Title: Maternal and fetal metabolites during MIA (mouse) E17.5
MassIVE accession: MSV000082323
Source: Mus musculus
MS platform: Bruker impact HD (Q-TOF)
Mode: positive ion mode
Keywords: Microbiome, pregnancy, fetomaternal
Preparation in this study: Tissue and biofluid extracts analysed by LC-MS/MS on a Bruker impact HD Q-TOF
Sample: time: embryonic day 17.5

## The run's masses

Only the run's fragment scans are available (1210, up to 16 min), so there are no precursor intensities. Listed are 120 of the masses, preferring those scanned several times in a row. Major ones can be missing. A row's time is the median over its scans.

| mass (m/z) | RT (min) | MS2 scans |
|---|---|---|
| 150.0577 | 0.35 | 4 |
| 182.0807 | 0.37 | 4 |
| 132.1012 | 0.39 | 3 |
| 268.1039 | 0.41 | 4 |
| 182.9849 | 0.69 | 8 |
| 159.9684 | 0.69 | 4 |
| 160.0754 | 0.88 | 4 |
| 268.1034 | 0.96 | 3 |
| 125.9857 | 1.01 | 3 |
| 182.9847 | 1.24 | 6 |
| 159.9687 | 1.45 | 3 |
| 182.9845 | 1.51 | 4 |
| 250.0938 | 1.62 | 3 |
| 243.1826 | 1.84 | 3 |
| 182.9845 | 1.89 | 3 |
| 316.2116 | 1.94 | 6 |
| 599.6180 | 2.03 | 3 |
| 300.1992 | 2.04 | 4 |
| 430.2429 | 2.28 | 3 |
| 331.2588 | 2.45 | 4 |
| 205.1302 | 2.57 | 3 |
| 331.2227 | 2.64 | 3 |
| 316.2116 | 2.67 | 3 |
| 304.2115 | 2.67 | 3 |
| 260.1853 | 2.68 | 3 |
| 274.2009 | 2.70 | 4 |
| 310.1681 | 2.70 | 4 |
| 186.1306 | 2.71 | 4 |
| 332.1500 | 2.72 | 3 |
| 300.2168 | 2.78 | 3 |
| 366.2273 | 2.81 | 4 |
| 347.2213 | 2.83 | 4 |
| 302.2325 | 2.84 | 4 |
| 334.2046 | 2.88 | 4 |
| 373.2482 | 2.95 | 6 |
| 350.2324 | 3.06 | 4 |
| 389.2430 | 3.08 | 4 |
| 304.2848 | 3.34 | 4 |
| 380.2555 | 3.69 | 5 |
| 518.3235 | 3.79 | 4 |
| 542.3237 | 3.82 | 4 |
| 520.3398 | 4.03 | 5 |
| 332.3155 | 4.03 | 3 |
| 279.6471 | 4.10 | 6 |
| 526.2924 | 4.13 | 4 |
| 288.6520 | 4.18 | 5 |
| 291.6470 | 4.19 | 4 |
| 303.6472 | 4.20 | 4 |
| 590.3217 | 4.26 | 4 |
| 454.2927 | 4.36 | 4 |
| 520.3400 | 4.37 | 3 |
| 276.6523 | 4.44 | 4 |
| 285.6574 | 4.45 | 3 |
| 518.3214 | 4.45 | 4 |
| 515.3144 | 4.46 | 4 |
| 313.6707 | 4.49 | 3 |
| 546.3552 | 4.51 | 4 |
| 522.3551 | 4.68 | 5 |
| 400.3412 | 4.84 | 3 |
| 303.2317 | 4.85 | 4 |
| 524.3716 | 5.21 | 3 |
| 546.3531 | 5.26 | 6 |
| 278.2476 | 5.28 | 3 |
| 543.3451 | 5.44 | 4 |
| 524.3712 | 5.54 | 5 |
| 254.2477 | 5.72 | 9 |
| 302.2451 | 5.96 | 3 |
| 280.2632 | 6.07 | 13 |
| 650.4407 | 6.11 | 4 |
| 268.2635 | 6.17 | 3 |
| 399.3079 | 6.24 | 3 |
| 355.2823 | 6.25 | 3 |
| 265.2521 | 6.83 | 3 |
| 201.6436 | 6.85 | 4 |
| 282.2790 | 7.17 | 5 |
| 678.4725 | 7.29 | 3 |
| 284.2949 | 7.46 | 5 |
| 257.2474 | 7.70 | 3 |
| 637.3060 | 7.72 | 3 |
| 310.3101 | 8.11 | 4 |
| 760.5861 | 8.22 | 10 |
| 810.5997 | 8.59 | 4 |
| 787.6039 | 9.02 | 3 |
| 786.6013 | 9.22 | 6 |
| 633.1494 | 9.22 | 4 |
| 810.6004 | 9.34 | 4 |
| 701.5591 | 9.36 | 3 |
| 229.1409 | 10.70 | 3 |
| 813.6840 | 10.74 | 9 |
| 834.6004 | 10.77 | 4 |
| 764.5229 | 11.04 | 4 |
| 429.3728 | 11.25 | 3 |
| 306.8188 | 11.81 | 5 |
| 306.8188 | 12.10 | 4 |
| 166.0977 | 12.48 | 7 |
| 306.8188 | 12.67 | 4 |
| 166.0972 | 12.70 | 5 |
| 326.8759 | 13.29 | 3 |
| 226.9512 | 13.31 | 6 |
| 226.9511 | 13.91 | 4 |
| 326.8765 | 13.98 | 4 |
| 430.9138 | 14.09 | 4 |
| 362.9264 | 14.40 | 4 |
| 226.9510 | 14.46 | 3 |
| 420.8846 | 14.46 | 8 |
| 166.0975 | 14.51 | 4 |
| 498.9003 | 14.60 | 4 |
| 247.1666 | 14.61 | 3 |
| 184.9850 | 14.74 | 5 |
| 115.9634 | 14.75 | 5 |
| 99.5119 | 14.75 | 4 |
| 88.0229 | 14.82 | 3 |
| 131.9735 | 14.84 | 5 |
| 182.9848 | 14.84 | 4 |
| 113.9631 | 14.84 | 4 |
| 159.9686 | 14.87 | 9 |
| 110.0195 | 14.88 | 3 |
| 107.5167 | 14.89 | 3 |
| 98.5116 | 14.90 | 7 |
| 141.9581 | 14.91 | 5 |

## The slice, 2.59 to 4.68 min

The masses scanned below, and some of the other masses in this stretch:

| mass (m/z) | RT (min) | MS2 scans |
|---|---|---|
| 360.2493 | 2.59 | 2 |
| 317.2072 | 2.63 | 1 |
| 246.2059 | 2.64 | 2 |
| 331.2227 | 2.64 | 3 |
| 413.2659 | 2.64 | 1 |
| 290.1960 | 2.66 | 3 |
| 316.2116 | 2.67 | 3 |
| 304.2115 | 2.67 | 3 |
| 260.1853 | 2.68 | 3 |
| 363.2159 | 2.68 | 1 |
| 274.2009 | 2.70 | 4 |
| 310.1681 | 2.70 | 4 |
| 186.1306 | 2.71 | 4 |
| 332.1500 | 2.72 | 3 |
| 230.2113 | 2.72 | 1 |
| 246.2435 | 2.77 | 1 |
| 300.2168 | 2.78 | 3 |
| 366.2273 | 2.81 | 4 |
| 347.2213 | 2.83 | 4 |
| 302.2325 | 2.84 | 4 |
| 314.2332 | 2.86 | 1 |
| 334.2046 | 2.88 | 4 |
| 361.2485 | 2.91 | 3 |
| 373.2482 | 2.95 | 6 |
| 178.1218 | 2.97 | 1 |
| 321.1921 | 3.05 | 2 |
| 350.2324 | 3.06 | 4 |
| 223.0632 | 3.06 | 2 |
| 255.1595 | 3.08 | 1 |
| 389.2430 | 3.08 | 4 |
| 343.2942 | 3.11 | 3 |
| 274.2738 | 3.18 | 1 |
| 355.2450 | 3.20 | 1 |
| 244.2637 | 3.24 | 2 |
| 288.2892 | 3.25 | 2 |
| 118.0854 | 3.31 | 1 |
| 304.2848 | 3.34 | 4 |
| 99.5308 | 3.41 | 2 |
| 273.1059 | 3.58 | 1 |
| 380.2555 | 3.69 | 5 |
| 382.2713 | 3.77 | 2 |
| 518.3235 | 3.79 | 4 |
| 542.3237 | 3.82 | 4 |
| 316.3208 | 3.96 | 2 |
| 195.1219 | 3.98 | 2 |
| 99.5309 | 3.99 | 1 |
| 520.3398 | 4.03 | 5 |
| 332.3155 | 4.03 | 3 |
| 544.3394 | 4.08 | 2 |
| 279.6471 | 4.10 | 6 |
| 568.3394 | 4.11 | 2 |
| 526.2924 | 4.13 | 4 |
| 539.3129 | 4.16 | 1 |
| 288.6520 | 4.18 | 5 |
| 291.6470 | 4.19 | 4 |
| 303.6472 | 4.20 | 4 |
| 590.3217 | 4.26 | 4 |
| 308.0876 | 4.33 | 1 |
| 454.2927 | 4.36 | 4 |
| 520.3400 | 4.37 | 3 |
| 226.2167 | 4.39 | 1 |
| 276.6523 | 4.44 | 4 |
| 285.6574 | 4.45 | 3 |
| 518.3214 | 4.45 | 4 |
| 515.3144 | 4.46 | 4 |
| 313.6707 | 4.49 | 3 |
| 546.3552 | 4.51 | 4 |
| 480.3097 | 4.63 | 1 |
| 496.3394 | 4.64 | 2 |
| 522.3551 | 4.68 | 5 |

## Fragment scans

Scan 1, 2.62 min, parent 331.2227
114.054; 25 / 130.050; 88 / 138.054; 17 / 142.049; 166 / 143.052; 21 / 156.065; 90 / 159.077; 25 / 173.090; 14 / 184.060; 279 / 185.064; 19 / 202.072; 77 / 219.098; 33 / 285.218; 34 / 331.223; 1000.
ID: C16H31N2O5+; most likely C16H30N2O5 as [M+H]+. No structure assigned. Confidence 0.92.
Possible structures for C16H30N2O5 [M+H]+ (probability):
- CCCCC(CC)COC(=O)CCNC(CCC(N)=O)C(=O)O (in silico), p=0.10
- CCCCCCCCOC(=O)CCNC(CCC(N)=O)C(=O)O (in silico), p=0.03
- something else, p=0.87
Annotated peaks:
- 114.054 C5H8NO2+
- 130.050 C5H8NO3+
- 138.054 C7H8NO2+
- 142.049 C6H8NO3+
- 156.065 C7H10NO3+
- 159.077 C6H11N2O3+
- 202.072 C8H12NO5+
- 219.098 C8H15N2O5+
- 285.218 C15H29N2O3+ (CH2O2 lost)
- 331.223 C16H31N2O5+ (precursor)

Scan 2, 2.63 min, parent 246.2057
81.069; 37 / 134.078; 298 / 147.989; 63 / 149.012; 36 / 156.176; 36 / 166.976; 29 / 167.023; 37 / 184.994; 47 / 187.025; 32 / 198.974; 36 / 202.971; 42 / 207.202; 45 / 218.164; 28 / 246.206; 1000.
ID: Ion formula probably C13H28NO3+. A better scan would help confirm this.

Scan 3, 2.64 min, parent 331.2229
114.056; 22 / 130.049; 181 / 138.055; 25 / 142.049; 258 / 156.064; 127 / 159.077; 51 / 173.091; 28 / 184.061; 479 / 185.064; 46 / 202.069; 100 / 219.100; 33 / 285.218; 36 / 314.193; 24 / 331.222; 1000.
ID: C16H31N2O5+; most likely C16H30N2O5 as [M+H]+. No structure assigned.

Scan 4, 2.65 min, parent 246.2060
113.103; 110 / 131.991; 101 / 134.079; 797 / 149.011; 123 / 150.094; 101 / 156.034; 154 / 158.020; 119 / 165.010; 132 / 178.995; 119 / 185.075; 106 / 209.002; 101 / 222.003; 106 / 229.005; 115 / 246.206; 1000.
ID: Ion formula probably C13H28NO3+. A better scan would help confirm this. Some main peaks are unassigned, so the spectrum may be mixed.

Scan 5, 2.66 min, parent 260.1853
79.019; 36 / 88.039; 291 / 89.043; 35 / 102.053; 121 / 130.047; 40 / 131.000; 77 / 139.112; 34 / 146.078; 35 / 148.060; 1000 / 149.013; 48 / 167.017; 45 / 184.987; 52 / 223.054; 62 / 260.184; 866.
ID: Ion formula probably C13H26NO4+. A better scan would help confirm this. Confidence 0.82.
Annotated peaks:
- 88.039 C3H6NO2+
- 148.060 C5H10NO4+
- 260.184 C13H26NO4+ (precursor)

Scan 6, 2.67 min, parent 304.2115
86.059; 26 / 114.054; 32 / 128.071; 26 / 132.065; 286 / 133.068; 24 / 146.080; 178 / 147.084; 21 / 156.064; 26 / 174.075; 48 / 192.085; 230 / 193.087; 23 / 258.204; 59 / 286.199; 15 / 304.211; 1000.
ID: Low-mass fragments fit 132.065 C5H10NO3+, 86.059 C4H8NO+.

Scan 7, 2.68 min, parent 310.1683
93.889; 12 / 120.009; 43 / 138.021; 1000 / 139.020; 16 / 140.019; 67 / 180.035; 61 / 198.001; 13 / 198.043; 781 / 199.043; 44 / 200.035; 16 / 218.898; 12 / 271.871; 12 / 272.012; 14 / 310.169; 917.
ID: Formula candidates: C13H28NO5S+, score 0.22; C16H25ClN3O+, score 0.11.

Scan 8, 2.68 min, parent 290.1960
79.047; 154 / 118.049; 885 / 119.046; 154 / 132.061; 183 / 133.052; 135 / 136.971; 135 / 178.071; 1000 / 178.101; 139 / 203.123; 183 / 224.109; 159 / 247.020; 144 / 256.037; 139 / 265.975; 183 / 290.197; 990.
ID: C14H28NO5+; most likely C14H27NO5 as [M+H]+. No structure assigned.

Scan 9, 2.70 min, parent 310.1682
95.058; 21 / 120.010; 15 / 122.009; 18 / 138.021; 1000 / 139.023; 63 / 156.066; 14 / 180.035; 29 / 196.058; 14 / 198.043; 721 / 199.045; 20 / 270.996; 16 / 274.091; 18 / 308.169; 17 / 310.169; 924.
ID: Formula candidates: C13H28NO5S+, score 0.27; C16H25ClN3O+, score 0.14.

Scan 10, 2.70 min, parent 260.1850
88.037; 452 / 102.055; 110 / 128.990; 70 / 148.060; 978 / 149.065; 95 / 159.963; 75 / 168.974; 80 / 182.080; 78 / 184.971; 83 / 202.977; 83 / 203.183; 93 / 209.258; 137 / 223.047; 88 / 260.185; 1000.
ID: Ion formula probably C13H26NO4+. Confidence 0.83. Class: Carboxylic acids and derivatives.
Annotated peaks:
- 102.055 C4H8NO2+
- 148.060 C5H10NO4+
- 260.185 C13H26NO4+ (precursor)

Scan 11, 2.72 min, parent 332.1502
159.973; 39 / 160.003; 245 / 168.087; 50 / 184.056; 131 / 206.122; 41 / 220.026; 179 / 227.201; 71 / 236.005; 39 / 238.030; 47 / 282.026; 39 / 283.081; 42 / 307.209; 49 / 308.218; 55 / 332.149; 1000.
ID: Ion formula probably C18H22NO5+. This ion alone may not settle the call.

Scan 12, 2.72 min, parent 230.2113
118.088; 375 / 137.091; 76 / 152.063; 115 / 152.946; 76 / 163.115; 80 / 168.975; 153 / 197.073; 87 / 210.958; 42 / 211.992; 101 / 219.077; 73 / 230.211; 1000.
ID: Ion formula probably C13H28NO2+. A better scan would help confirm this.

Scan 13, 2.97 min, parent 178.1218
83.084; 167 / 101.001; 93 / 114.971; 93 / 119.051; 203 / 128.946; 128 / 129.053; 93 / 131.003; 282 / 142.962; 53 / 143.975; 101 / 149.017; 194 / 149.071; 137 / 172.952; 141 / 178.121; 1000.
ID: Ion formula probably C11H16NO+. A better scan would help confirm this.

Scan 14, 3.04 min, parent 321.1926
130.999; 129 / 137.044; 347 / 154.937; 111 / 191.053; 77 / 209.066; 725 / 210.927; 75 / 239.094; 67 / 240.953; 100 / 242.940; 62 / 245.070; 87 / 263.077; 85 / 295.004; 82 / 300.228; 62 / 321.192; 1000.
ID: Tentatively denbufylline, CCCCn1c(=O)c2c(ncn2CC(C)=O)n(CCCC)c1=O (C16H24N4O3, [M+H]+). Confidence 0.58.
Possible structures for C16H24N4O3 [M+H]+ (probability):
- denbufylline, CCCCn1c(=O)c2c(ncn2CC(C)=O)n(CCCC)c1=O, p=0.58
- something else, p=0.42
Annotated peaks:
- 137.044 C5H5N4O+
- 209.066 C8H9N4O3+
- 321.192 C16H25N4O3+ (precursor)

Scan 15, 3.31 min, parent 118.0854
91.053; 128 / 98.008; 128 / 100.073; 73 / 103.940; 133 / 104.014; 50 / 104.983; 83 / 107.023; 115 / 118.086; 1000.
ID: Ion formula probably C5H12NO2+. A better scan would help confirm this.

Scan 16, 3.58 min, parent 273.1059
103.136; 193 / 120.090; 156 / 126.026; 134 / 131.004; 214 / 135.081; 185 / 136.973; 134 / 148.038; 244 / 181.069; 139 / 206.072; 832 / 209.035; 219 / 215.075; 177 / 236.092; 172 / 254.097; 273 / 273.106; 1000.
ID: Unknown.

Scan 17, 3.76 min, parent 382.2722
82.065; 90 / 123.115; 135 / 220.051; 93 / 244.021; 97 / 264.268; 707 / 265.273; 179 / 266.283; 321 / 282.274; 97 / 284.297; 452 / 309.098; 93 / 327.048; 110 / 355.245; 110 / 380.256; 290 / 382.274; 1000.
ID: Ion formula probably C18H41NO5P+.

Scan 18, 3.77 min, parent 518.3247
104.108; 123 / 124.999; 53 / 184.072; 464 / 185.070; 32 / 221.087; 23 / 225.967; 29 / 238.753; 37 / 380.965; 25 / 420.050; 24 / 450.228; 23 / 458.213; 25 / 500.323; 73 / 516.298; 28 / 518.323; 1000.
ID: [M+H]+ of LPC 18:3, C26H48NO7P (rule-based lipid annotation).
Annotated peaks:
- 124.999 C2H6O4P+
- 184.072 C5H15NO4P+
- 518.323 C26H49NO7P+ (precursor)

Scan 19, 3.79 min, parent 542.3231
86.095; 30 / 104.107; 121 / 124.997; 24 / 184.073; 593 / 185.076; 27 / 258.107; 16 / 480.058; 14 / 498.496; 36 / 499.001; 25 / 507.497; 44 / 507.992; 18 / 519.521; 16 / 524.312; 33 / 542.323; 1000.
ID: Lipid: LPC 20:5 (C28H48NO7P, [M+H]+).
Annotated peaks:
- 86.095 C5H12N+
- 104.107 C5H14NO+
- 184.073 C5H15NO4P+
- 524.312 C28H47NO6P+ (H2O lost)
- 542.323 C28H49NO7P+ (precursor)

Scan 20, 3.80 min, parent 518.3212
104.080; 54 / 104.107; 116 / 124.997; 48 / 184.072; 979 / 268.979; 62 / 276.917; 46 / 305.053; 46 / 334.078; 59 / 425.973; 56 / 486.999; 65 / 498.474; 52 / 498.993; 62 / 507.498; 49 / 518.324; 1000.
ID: Lipid: LPC 18:3 (C26H48NO7P, [M+H]+).
Annotated peaks:
- 104.107 C5H14NO+
- 184.072 C5H15NO4P+
- 518.324 C26H49NO7P+ (precursor)

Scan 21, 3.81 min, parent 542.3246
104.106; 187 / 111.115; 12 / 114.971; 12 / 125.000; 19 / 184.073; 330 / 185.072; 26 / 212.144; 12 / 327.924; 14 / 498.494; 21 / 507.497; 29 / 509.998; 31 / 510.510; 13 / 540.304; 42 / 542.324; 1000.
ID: Lipid: LPC 20:5 (C28H48NO7P, [M+H]+). The chain is known only by its carbons and double bonds.
Annotated peaks:
- 104.106 C5H14NO+
- 125.000 C2H6O4P+
- 184.073 C5H15NO4P+
- 542.324 C28H49NO7P+ (precursor)

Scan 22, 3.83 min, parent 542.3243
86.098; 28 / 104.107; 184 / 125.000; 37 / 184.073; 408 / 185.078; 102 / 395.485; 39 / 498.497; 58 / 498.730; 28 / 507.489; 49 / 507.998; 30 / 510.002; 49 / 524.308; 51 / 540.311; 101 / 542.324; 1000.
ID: [M+H]+ of LPC 20:5, C28H48NO7P (rule-based lipid annotation). The chain is known only by its carbons and double bonds.
Annotated peaks:
- 86.098 C5H12N+
- 104.107 C5H14NO+
- 125.000 C2H6O4P+
- 184.073 C5H15NO4P+
- 542.324 C28H49NO7P+ (precursor)

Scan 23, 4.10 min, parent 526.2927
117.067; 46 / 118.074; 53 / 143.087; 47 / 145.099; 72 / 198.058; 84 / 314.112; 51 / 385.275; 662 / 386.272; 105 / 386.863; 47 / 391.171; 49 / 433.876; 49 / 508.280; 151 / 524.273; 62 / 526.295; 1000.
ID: Fragments are those of a lysophosphatidylethanolamine. Mass fits LPE 22:6, C27H44NO7P, as [M+H]+.
Annotated peaks:
- 143.087 C11H11+
- 385.275 C25H37O3+
- 386.272 C24H36NO3+
- 508.280 C27H43NO6P+ (H2O lost)
- 526.295 C27H45NO7P+ (precursor)

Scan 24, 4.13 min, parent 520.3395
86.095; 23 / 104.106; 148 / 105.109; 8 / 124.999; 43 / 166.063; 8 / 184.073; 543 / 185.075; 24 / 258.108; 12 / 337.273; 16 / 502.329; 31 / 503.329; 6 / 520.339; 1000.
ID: Lipid: LPC 18:2 (C26H50NO7P, [M+H]+).
Annotated peaks:
- 86.095 C5H12N+
- 104.106 C5H14NO+
- 124.999 C2H6O4P+
- 184.073 C5H15NO4P+
- 502.329 C26H49NO6P+ (H2O lost)
- 520.339 C26H51NO7P+ (precursor)

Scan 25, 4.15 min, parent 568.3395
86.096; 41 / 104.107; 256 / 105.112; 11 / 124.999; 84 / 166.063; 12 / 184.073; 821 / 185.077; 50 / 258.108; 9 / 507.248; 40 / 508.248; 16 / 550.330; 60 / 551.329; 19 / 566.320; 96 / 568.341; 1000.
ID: LPC 22:6, C30H50NO7P, [M+H]+; lysophosphatidylcholine by its class-specific fragments.
Annotated peaks:
- 86.096 C5H12N+
- 104.107 C5H14NO+
- 124.999 C2H6O4P+
- 184.073 C5H15NO4P+
- 550.330 C30H49NO6P+ (H2O lost)
- 568.341 C30H51NO7P+ (precursor)

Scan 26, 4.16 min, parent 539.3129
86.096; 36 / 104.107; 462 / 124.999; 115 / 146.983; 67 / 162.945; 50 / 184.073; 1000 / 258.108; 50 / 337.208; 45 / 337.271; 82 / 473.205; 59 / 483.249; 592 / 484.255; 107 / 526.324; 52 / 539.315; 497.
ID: Mass differences fit C4H8 to 483.249. Low-mass fragments fit 104.107 C5H14NO+. Commonly read as 104.107 (choline), though other structures fit.

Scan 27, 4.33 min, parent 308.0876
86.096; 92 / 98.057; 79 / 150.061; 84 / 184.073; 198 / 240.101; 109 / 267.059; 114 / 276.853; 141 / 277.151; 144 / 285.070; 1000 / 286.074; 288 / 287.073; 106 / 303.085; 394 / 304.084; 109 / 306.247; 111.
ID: Low-mass fragments fit 86.096 C5H12N+.

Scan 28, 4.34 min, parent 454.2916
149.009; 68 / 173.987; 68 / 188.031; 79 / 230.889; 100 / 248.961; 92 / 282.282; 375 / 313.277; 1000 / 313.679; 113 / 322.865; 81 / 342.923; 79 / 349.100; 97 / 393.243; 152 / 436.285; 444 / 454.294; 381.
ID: lysophosphatidylethanolamine; LPE 16:0; C21H44NO7P; [M+H]+.
Annotated peaks:
- 188.031 C3H11NO6P+
- 282.282 C18H36NO+
- 393.243 C19H38O6P+ (C2H7NO lost)
- 436.285 C21H43NO6P+ (H2O lost)
- 454.294 C21H45NO7P+ (precursor)

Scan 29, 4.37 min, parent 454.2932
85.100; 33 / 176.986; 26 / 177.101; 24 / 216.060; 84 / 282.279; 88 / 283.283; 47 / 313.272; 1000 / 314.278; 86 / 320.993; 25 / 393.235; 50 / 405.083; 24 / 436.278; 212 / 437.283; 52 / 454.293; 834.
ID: lysophosphatidylethanolamine; LPE 16:0; C21H44NO7P; [M+H]+.
Annotated peaks:
- 282.279 C18H36NO+
- 313.272 C19H37O3+
- 454.293 C21H45NO7P+ (precursor)

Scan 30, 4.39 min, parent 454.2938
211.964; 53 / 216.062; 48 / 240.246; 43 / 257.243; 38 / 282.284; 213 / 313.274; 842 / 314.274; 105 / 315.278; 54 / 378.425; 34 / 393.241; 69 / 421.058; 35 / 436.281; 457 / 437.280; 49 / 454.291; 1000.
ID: [M+H]+ of LPE 16:0, C21H44NO7P (rule-based lipid annotation).
Annotated peaks:
- 216.062 C5H15NO6P+
- 313.274 C19H37O3+
- 393.241 C19H38O6P+ (C2H7NO lost)
- 436.281 C21H43NO6P+ (H2O lost)
- 454.291 C21H45NO7P+ (precursor)

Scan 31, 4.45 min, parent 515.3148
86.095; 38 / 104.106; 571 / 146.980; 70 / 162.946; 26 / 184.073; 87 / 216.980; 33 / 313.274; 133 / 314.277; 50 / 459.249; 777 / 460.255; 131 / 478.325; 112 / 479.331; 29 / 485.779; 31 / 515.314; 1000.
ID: The ion is C26H47N2O6S+. This ion alone may not settle the call. Confidence 0.92.
Annotated peaks:
- 104.106 C5H14NO+
- 216.980 C7H5O6S+
- 313.274 C19H37O3+
- 459.249 C22H39N2O6S+ (C4H8 lost)
- 515.314 C26H47N2O6S+ (precursor)

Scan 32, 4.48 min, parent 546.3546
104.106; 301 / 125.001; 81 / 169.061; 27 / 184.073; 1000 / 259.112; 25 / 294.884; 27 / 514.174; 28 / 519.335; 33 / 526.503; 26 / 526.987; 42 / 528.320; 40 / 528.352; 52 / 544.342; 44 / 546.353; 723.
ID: lysophosphatidylcholine; LPC 20:3; C28H52NO7P; [M+H]+.
Annotated peaks:
- 104.106 C5H14NO+
- 125.001 C2H6O4P+
- 184.073 C5H15NO4P+
- 546.353 C28H53NO7P+ (precursor)

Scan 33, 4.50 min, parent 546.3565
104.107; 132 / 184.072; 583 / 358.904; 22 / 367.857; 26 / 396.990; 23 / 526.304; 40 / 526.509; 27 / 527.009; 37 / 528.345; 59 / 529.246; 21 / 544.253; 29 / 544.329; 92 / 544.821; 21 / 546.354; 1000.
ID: [M+H]+ of LPC 20:3, C28H52NO7P (rule-based lipid annotation). The chain is known only by its carbons and double bonds.
Annotated peaks:
- 104.107 C5H14NO+
- 184.072 C5H15NO4P+
- 528.345 C28H51NO6P+ (H2O lost)
- 546.354 C28H53NO7P+ (precursor)

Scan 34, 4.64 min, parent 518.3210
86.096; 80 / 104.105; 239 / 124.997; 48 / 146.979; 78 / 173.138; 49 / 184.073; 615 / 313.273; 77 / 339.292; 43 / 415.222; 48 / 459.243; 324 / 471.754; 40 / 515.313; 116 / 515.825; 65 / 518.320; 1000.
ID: The ion is C24H50NNaO7P+. This ion alone may not settle the call.

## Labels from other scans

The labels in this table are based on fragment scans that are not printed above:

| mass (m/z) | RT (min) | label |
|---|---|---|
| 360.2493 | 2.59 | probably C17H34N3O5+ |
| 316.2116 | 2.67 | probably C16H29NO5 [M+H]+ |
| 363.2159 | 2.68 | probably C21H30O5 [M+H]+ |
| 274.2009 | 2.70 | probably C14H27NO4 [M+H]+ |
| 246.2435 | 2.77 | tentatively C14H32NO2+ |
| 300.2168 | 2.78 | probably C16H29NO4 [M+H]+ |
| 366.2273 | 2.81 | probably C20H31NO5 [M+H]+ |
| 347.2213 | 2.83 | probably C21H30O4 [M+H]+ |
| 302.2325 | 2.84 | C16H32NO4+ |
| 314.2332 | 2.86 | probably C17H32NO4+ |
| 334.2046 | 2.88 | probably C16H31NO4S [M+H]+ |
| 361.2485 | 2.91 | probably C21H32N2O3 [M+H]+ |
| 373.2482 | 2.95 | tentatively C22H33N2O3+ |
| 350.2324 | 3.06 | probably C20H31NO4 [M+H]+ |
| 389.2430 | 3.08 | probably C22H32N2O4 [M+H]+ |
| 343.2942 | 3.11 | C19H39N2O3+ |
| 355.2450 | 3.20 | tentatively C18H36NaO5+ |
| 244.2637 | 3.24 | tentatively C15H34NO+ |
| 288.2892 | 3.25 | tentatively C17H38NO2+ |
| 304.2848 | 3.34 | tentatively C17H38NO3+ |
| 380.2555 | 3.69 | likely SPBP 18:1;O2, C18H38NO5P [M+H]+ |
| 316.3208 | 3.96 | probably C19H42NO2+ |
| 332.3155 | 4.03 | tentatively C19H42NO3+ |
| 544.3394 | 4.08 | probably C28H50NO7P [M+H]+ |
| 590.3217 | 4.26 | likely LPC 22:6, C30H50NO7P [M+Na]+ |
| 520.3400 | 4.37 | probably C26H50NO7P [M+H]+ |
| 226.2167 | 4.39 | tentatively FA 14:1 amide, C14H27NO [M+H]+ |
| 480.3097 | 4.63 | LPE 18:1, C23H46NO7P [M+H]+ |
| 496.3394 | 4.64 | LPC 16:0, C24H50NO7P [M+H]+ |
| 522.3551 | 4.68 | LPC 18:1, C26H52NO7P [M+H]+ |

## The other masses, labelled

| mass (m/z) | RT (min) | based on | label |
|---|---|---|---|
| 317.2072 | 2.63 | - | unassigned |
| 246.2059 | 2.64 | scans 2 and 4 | tentatively C13H28NO3+ |
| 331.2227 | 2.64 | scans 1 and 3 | probably C16H30N2O5 [M+H]+ |
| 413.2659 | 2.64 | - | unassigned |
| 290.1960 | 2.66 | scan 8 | probably C14H27NO5 [M+H]+ |
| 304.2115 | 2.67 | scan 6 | unassigned |
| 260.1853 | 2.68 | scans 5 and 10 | tentatively C13H26NO4+ |
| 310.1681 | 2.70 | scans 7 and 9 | unassigned |
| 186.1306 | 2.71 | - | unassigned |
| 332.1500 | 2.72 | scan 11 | tentatively C18H22NO5+ |
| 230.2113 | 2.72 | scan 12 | tentatively C13H28NO2+ |
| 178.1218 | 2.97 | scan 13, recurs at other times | tentatively C11H16NO+ (perhaps background, or a peak's tail) |
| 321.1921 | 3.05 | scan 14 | tentatively denbufylline, C16H24N4O3 [M+H]+ |
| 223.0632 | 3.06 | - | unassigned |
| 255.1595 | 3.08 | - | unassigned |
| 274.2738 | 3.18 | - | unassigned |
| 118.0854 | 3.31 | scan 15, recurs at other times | tentatively C5H12NO2+ (perhaps background, or a peak's tail) |
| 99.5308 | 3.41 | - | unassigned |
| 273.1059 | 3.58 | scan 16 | unassigned |
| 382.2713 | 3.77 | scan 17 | tentatively C18H41NO5P+ |
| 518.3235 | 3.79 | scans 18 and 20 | LPC 18:3, C26H48NO7P [M+H]+ |
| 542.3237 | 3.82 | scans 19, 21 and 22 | LPC 20:5, C28H48NO7P [M+H]+ |
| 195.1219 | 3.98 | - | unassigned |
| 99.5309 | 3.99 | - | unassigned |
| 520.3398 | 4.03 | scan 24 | LPC 18:2, C26H50NO7P [M+H]+ |
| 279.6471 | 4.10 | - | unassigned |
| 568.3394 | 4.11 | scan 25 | LPC 22:6, C30H50NO7P [M+H]+ |
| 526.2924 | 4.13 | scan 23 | LPE 22:6, C27H44NO7P [M+H]+ |
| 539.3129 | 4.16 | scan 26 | unassigned |
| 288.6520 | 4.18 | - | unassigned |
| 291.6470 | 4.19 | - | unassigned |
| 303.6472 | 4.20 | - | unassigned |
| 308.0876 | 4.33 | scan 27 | unassigned |
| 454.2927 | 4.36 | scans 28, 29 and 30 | LPE 16:0, C21H44NO7P [M+H]+ |
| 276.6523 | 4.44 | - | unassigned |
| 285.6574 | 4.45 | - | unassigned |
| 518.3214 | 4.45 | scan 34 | probably C24H50NNaO7P+ |
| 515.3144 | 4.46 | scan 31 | probably C26H47N2O6S+ |
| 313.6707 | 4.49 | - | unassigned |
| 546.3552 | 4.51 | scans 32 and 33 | LPC 20:3, C28H52NO7P [M+H]+ |